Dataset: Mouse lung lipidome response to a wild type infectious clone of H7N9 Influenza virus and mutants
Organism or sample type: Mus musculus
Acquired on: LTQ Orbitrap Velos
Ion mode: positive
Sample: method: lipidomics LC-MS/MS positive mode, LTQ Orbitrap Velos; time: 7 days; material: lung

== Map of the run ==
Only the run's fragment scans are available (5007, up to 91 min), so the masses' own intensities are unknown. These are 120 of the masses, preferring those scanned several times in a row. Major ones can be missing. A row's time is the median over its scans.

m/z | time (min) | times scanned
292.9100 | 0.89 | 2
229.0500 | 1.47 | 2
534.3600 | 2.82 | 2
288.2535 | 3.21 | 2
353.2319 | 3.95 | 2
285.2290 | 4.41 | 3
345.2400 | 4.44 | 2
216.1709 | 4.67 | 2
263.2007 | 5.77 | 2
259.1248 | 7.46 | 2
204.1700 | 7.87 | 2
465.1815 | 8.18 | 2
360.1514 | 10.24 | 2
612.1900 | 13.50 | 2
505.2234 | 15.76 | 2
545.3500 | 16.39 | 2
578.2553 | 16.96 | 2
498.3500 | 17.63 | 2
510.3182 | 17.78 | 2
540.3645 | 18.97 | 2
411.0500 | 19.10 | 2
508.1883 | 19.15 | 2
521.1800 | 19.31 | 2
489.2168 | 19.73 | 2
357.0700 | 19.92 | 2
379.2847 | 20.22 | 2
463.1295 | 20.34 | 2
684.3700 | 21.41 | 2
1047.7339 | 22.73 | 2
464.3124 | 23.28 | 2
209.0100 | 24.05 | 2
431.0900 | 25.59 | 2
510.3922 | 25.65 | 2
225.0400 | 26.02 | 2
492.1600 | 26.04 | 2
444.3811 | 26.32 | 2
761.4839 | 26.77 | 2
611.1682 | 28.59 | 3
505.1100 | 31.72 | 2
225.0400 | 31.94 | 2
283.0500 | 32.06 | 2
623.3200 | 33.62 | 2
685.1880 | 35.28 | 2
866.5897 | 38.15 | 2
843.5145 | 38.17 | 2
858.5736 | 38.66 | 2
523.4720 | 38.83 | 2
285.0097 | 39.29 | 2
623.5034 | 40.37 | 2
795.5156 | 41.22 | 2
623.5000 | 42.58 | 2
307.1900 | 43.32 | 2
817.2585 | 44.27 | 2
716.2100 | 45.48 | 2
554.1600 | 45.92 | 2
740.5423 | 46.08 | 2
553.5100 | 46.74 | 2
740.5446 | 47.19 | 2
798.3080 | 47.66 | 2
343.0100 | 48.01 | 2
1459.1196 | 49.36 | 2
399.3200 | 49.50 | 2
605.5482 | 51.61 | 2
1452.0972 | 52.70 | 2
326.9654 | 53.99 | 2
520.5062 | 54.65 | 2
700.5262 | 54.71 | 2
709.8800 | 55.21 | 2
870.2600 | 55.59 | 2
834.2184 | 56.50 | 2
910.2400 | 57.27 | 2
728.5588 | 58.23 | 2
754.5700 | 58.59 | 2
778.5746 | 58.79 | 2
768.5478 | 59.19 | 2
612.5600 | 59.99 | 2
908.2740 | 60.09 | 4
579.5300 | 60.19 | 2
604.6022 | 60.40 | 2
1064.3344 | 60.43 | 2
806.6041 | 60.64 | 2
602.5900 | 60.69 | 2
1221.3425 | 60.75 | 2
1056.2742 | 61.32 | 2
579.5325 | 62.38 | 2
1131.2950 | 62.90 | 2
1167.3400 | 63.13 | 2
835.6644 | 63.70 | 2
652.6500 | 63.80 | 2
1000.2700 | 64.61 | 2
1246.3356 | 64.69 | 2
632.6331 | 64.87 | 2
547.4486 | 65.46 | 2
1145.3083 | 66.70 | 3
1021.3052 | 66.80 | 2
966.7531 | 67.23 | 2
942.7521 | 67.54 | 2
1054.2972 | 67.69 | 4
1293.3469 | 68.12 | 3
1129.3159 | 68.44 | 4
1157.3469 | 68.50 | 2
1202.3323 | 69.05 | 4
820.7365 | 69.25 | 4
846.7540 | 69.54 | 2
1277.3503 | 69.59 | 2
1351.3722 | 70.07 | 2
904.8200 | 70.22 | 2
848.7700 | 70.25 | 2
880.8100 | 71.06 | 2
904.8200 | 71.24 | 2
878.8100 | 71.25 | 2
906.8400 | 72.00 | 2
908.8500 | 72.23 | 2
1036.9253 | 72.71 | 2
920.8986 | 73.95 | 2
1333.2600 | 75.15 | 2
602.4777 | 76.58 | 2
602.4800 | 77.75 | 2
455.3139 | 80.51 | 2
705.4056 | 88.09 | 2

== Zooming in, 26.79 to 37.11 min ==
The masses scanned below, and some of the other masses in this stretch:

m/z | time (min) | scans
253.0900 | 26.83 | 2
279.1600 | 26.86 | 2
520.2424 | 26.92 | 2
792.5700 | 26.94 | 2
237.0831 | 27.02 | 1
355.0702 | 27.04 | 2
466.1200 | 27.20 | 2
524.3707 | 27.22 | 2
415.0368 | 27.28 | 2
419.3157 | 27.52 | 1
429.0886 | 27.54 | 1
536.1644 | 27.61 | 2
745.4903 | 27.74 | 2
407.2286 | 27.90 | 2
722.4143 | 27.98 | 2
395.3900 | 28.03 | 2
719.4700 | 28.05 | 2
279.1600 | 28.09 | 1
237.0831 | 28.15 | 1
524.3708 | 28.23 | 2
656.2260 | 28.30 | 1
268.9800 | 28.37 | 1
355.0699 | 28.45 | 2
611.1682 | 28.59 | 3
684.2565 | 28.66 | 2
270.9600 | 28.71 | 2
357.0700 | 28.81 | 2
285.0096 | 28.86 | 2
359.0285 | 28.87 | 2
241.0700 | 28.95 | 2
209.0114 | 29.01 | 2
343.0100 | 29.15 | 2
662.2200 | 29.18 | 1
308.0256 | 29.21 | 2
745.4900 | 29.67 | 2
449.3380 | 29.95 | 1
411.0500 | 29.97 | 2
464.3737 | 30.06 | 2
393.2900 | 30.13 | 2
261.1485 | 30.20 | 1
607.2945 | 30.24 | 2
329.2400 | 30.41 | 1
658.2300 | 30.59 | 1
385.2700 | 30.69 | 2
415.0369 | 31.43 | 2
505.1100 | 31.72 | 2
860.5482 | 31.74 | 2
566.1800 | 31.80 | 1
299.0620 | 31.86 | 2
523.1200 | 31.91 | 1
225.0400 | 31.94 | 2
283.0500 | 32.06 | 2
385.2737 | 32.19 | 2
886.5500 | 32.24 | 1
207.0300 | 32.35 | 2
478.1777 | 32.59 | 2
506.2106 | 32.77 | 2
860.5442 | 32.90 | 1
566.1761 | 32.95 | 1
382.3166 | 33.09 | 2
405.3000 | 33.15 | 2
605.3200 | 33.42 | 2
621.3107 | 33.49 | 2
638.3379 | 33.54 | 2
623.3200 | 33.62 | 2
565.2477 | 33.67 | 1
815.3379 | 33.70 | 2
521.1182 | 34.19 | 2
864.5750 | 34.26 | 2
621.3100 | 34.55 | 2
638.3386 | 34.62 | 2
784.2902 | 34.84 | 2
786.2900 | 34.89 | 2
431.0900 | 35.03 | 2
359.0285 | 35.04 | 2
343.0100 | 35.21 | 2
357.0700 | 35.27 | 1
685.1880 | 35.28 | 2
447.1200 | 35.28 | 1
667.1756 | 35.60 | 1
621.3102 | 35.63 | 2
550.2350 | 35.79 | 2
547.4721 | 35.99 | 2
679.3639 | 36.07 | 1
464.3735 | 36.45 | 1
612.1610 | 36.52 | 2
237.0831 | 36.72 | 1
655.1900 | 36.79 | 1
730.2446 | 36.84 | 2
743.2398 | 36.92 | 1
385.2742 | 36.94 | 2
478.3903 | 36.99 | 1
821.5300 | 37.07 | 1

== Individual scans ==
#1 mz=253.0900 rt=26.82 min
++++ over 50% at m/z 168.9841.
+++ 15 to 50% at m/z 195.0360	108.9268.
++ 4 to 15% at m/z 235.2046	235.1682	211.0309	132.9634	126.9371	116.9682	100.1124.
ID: No confident match or formula.

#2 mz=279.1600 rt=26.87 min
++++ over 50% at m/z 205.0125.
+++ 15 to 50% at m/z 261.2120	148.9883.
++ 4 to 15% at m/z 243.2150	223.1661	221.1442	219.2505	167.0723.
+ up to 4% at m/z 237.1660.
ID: Tentative composition C16H23O4+. A better scan would help confirm this. Much of the strong signal is not assigned to this ion.

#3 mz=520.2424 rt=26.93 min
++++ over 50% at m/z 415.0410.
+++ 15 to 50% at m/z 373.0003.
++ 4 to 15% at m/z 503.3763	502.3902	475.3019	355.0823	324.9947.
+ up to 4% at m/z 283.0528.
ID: Likely siloxane background ion. A better scan would help confirm this. Estimated probability 0.93.

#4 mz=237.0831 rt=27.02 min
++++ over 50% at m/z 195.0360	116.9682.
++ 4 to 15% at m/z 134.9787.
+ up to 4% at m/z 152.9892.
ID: Likely inorganic or metal-containing ion. Estimated probability 0.93.

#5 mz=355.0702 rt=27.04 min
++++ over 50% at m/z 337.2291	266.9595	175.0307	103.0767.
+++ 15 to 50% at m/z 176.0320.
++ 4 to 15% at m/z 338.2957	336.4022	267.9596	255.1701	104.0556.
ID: Likely siloxane background ion. A better scan would help confirm this. Estimated probability 0.93.

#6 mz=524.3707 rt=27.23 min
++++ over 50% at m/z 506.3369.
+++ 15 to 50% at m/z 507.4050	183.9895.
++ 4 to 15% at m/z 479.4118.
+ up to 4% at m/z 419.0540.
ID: The ion is C26H55NO7P+. Estimated probability 0.93.

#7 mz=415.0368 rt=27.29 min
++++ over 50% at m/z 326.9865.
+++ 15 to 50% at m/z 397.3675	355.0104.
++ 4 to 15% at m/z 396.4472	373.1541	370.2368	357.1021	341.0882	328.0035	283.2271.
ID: Likely inorganic or metal-containing ion. A better scan would help confirm this. Estimated probability 0.78.

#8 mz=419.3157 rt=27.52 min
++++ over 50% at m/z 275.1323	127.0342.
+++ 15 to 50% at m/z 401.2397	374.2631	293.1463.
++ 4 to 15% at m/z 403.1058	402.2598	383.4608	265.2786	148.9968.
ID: Tentative composition C26H43O4+. Much of the strong signal is not assigned to this ion.

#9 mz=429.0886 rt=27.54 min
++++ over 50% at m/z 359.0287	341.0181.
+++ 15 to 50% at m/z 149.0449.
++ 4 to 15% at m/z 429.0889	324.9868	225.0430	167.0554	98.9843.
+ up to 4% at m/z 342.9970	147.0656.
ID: Likely siloxane background ion. Estimated probability 0.95.

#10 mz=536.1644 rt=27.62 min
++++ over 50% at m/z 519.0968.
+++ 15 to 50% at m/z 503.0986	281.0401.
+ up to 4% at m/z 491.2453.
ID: Likely siloxane background ion. A better scan would help confirm this. Estimated probability 0.93.

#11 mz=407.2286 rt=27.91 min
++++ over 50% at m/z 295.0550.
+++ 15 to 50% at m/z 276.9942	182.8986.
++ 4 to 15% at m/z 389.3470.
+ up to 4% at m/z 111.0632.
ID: The ion is C20H39O4S2+. A better scan would help confirm this. Much of the strong signal is not assigned to this ion.

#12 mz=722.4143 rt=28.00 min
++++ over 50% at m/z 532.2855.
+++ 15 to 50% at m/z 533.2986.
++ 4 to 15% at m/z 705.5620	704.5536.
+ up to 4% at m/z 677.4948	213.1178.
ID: Tentatively Antioxidant TH-1790, Cc1cc(C(C)(C)C)c(O)c(C)c1Cn1c(=O)n(Cc2c(C)cc(C(C)(C)C)c(O)c2C)c(=O)n(Cc2c(C)cc(C(C)(C)C)c(O)c2C)c1=O (C42H57N3O6, [M+Na]+). A better scan would help confirm this. Estimated probability 0.53.
Fragment ions:
533.2986 C30H42N2NaO5+
532.2855 C34H39NNaO3+
Candidates for C42H57N3O6 [M+Na]+, with the chance of each:
Antioxidant TH-1790, Cc1cc(C(C)(C)C)c(O)c(C)c1Cn1c(=O)n(Cc2c(C)cc(C(C)(C)C)c(O)c2C)c(=O)n(Cc2c(C)cc(C(C)(C)C)c(O)c2C)c1=O: 53%
CCc1cc(Cn2c(=O)n(Cc3cc(CC)c(O)c(C(C)(C)C)c3)c(=O)n(Cc3cc(CC)c(O)c(C(C)(C)C)c3)c2=O)cc(C(C)(C)C)c1O: 3%
CC(C)c1cc(Cn2c(=O)n(Cc3cc(C(C)C)c(O)c(C(C)C)c3)c(=O)n(Cc3cc(C(C)C)c(O)c(C(C)C)c3)c2=O)cc(C(C)C)c1O: 3%
not listed: 41%

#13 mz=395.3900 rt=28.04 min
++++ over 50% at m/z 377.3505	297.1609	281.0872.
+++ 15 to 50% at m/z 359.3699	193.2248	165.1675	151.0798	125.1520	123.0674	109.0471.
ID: Tentative composition C26H51O2+. A better scan would help confirm this. Much of the strong signal is not assigned to this ion.

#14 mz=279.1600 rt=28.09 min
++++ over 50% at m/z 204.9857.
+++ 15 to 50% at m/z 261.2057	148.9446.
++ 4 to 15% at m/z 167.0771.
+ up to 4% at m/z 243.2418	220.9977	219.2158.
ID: Tentative composition C16H23O4+. A better scan would help confirm this. Much of the strong signal is not assigned to this ion.

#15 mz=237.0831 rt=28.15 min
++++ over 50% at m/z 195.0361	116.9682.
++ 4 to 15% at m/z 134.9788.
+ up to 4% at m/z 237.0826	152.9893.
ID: Likely inorganic or metal-containing ion. Estimated probability 0.93.

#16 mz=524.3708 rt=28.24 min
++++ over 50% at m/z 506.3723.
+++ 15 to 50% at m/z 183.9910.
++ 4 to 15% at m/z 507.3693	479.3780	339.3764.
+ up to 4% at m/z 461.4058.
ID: The ion is C26H55NO7P+. A better scan would help confirm this. Much of the strong signal is not assigned to this ion.

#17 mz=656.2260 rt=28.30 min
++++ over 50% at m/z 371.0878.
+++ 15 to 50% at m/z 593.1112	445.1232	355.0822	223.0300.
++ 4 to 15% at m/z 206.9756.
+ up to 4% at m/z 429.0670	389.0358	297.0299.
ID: Likely siloxane background ion. A better scan would help confirm this. Estimated probability 0.93.

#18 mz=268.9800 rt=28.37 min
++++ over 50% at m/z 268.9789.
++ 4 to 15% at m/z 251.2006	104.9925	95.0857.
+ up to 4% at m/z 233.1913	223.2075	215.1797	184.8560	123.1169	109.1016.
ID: No annotation.

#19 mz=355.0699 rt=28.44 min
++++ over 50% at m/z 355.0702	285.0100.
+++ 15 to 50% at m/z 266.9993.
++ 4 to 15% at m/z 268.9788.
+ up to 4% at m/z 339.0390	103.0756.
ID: Likely siloxane background ion. Estimated probability 0.95.

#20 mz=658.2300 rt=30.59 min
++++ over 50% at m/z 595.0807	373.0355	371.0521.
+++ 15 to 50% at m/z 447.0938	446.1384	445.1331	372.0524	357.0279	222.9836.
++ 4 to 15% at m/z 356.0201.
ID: Tentative composition C31H38Cl2N7O5+. Estimated probability 0.61.
Fragment ions:
222.9836 C10H5Cl2N2+

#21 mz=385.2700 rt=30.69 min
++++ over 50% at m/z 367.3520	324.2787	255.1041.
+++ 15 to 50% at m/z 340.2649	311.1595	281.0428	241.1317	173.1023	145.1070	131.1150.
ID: Unassigned.

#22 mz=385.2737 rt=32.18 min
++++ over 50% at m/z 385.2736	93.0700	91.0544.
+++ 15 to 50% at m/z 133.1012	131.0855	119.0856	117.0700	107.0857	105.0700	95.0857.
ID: The ion is C25H37O3+. Estimated probability 1.00.
Fragment ions:
385.2736 C25H37O3+ precursor
133.1012 C10H13+
131.0855 C10H11+
119.0856 C9H11+
117.0700 C9H9+
107.0857 C8H11+
105.0700 C8H9+
95.0857 C7H11+
93.0700 C7H9+
91.0544 C7H7+

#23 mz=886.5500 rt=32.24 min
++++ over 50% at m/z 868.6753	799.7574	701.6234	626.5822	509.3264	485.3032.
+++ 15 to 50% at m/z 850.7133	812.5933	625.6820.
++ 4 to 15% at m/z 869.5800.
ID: Tentative composition C47H82O13P+. What was isolated is the M+1 isotope of that ion.

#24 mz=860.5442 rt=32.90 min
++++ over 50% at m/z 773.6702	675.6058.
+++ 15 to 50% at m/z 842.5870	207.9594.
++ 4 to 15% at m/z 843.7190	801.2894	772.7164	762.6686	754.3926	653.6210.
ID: Tentative composition C48H79NO10P+.

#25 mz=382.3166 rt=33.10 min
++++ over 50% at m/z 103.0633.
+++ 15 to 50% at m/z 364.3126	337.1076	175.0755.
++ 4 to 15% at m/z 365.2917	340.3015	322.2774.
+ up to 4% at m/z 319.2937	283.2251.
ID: Neutral losses: NH3 to 365.2917.

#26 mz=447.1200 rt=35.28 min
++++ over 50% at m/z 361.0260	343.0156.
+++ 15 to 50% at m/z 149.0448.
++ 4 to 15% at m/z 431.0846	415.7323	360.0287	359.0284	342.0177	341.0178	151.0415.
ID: Unassigned.

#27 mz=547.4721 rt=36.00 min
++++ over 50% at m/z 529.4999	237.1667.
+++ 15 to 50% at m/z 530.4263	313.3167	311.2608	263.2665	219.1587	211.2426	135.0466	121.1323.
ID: The ion is C35H63O4+. A better scan would help confirm this.

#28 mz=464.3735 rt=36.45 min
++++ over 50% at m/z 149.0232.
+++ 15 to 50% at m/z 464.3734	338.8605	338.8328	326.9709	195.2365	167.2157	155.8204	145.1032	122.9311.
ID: The ion is C28H50NO4+. Much of the strong signal is not assigned to this ion.

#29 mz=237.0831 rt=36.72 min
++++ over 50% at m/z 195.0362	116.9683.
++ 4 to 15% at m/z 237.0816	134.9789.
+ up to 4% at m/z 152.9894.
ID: Likely inorganic or metal-containing ion. Estimated probability 0.93.

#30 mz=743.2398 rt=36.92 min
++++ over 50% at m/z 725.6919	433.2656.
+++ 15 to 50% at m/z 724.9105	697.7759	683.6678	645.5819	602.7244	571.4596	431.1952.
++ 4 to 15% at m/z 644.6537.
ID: Tentative composition C33H43O19+. A better scan would help confirm this. Much of the strong signal is not assigned to this ion.

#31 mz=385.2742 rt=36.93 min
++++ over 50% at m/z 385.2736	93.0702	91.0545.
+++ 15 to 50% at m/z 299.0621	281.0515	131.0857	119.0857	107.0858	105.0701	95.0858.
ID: Low-mass fragments fit 131.0857 C10H11+, 119.0857 C9H11+, 107.0858 C8H11+, 105.0701 C8H9+, 95.0858 C7H11+, 93.0702 C7H9+, 91.0545 C7H7+. Commonly read as 91.0545 (benzyl or tropylium), though other structures fit.

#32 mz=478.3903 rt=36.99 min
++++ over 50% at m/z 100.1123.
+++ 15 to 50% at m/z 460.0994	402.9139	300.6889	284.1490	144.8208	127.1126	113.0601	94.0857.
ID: Low-mass fragments fit 127.1126 C8H15O+, 113.0601 C6H9O2+, 100.1123 C6H14N+.

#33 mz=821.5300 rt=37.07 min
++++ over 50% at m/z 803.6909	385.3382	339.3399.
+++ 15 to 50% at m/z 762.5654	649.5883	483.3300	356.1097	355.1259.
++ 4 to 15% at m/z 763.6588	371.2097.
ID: Tentative composition C46H78O10P+. This ion alone may not settle the call. Much of the strong signal is not assigned to this ion.

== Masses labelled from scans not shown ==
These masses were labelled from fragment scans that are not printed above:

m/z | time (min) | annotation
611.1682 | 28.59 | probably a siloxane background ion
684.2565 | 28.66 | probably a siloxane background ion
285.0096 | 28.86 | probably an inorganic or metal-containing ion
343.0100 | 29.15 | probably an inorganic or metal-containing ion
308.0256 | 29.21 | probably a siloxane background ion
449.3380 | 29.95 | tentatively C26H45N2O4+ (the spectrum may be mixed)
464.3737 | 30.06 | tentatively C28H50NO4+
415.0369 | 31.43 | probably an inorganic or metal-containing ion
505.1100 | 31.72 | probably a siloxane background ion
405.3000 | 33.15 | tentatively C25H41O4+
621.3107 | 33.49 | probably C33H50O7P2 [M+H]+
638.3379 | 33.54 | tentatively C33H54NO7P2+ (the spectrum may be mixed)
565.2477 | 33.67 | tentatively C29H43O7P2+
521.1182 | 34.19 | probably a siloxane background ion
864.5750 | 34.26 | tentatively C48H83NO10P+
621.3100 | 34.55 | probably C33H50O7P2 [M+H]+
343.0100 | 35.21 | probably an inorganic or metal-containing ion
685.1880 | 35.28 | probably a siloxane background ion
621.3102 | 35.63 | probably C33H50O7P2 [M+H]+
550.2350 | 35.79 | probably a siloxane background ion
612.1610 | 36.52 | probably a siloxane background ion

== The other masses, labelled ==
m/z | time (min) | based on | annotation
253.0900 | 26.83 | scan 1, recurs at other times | no label (perhaps background, or a peak's tail)
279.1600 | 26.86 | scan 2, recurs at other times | tentatively C16H23O4+ (the spectrum may be mixed) (perhaps background, or a peak's tail)
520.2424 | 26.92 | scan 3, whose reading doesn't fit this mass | no label
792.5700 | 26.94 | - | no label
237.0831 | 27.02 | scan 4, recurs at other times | probably an inorganic or metal-containing ion (perhaps background, or a peak's tail)
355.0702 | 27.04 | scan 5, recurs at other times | probably a siloxane background ion (perhaps background, or a peak's tail)
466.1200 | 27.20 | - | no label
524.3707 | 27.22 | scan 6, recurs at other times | C26H55NO7P+ (perhaps background, or a peak's tail)
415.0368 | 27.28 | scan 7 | probably an inorganic or metal-containing ion
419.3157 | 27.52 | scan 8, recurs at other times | tentatively C26H43O4+ (the spectrum may be mixed) (perhaps background, or a peak's tail)
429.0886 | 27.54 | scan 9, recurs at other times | probably a siloxane background ion (perhaps background, or a peak's tail)
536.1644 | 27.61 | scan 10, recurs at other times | probably a siloxane background ion (perhaps background, or a peak's tail)
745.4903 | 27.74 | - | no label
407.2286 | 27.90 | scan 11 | probably C20H39O4S2+ (the spectrum may be mixed)
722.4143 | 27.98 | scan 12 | tentatively Antioxidant TH-1790, C42H57N3O6 [M+Na]+, usually a lab contaminant
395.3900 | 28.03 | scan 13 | tentatively C26H51O2+ (the spectrum may be mixed)
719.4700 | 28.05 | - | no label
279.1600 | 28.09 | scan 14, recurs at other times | tentatively C16H23O4+ (the spectrum may be mixed) (perhaps background, or a peak's tail)
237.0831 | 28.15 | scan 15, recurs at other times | probably an inorganic or metal-containing ion (perhaps background, or a peak's tail)
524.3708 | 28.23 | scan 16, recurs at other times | probably C26H55NO7P+ (the spectrum may be mixed) (perhaps background, or a peak's tail)
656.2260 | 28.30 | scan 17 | probably a siloxane background ion
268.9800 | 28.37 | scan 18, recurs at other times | no label (perhaps background, or a peak's tail)
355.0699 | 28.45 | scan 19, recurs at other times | probably a siloxane background ion (perhaps background, or a peak's tail)
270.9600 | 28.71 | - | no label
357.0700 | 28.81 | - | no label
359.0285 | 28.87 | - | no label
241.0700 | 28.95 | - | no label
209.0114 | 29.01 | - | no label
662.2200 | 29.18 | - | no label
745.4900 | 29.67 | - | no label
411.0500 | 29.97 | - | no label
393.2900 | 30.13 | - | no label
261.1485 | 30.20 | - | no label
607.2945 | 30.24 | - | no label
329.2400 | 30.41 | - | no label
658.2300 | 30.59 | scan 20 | tentatively C31H38Cl2N7O5+
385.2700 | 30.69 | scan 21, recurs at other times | no label (perhaps background, or a peak's tail)
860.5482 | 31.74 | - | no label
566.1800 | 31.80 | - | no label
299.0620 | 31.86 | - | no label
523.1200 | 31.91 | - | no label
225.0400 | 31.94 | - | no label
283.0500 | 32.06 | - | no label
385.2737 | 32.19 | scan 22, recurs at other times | C25H37O3+ (perhaps background, or a peak's tail)
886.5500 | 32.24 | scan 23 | perhaps an isotope peak of C47H82O13P+
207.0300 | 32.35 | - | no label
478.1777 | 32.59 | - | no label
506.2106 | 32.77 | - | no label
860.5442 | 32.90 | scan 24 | tentatively C48H79NO10P+
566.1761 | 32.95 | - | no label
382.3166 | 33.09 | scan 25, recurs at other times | no label (perhaps background, or a peak's tail)
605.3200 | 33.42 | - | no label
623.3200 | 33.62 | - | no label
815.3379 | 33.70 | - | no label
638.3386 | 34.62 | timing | probably [M+NH4]+ of the molecule that gives 621.3100 (C33H50O7P2)
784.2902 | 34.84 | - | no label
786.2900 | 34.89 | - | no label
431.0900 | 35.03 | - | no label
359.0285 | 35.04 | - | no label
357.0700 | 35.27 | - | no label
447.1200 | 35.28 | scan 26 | no label
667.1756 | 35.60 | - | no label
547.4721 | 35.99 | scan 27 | probably C35H63O4+
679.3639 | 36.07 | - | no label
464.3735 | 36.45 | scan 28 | probably C28H50NO4+ (the spectrum may be mixed)
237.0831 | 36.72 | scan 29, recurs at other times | probably an inorganic or metal-containing ion (perhaps background, or a peak's tail)
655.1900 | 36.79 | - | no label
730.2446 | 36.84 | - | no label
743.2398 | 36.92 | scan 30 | tentatively C33H43O19+ (the spectrum may be mixed)
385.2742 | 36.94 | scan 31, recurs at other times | no label (perhaps background, or a peak's tail)
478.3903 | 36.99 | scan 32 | no label
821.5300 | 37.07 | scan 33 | tentatively C46H78O10P+ (the spectrum may be mixed)

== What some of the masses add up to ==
- At 34.55 min, 2 masses probably come from one molecule, C33H50O7P2: 621.3100 [M+H]+ and 638.3386 [M+NH4]+.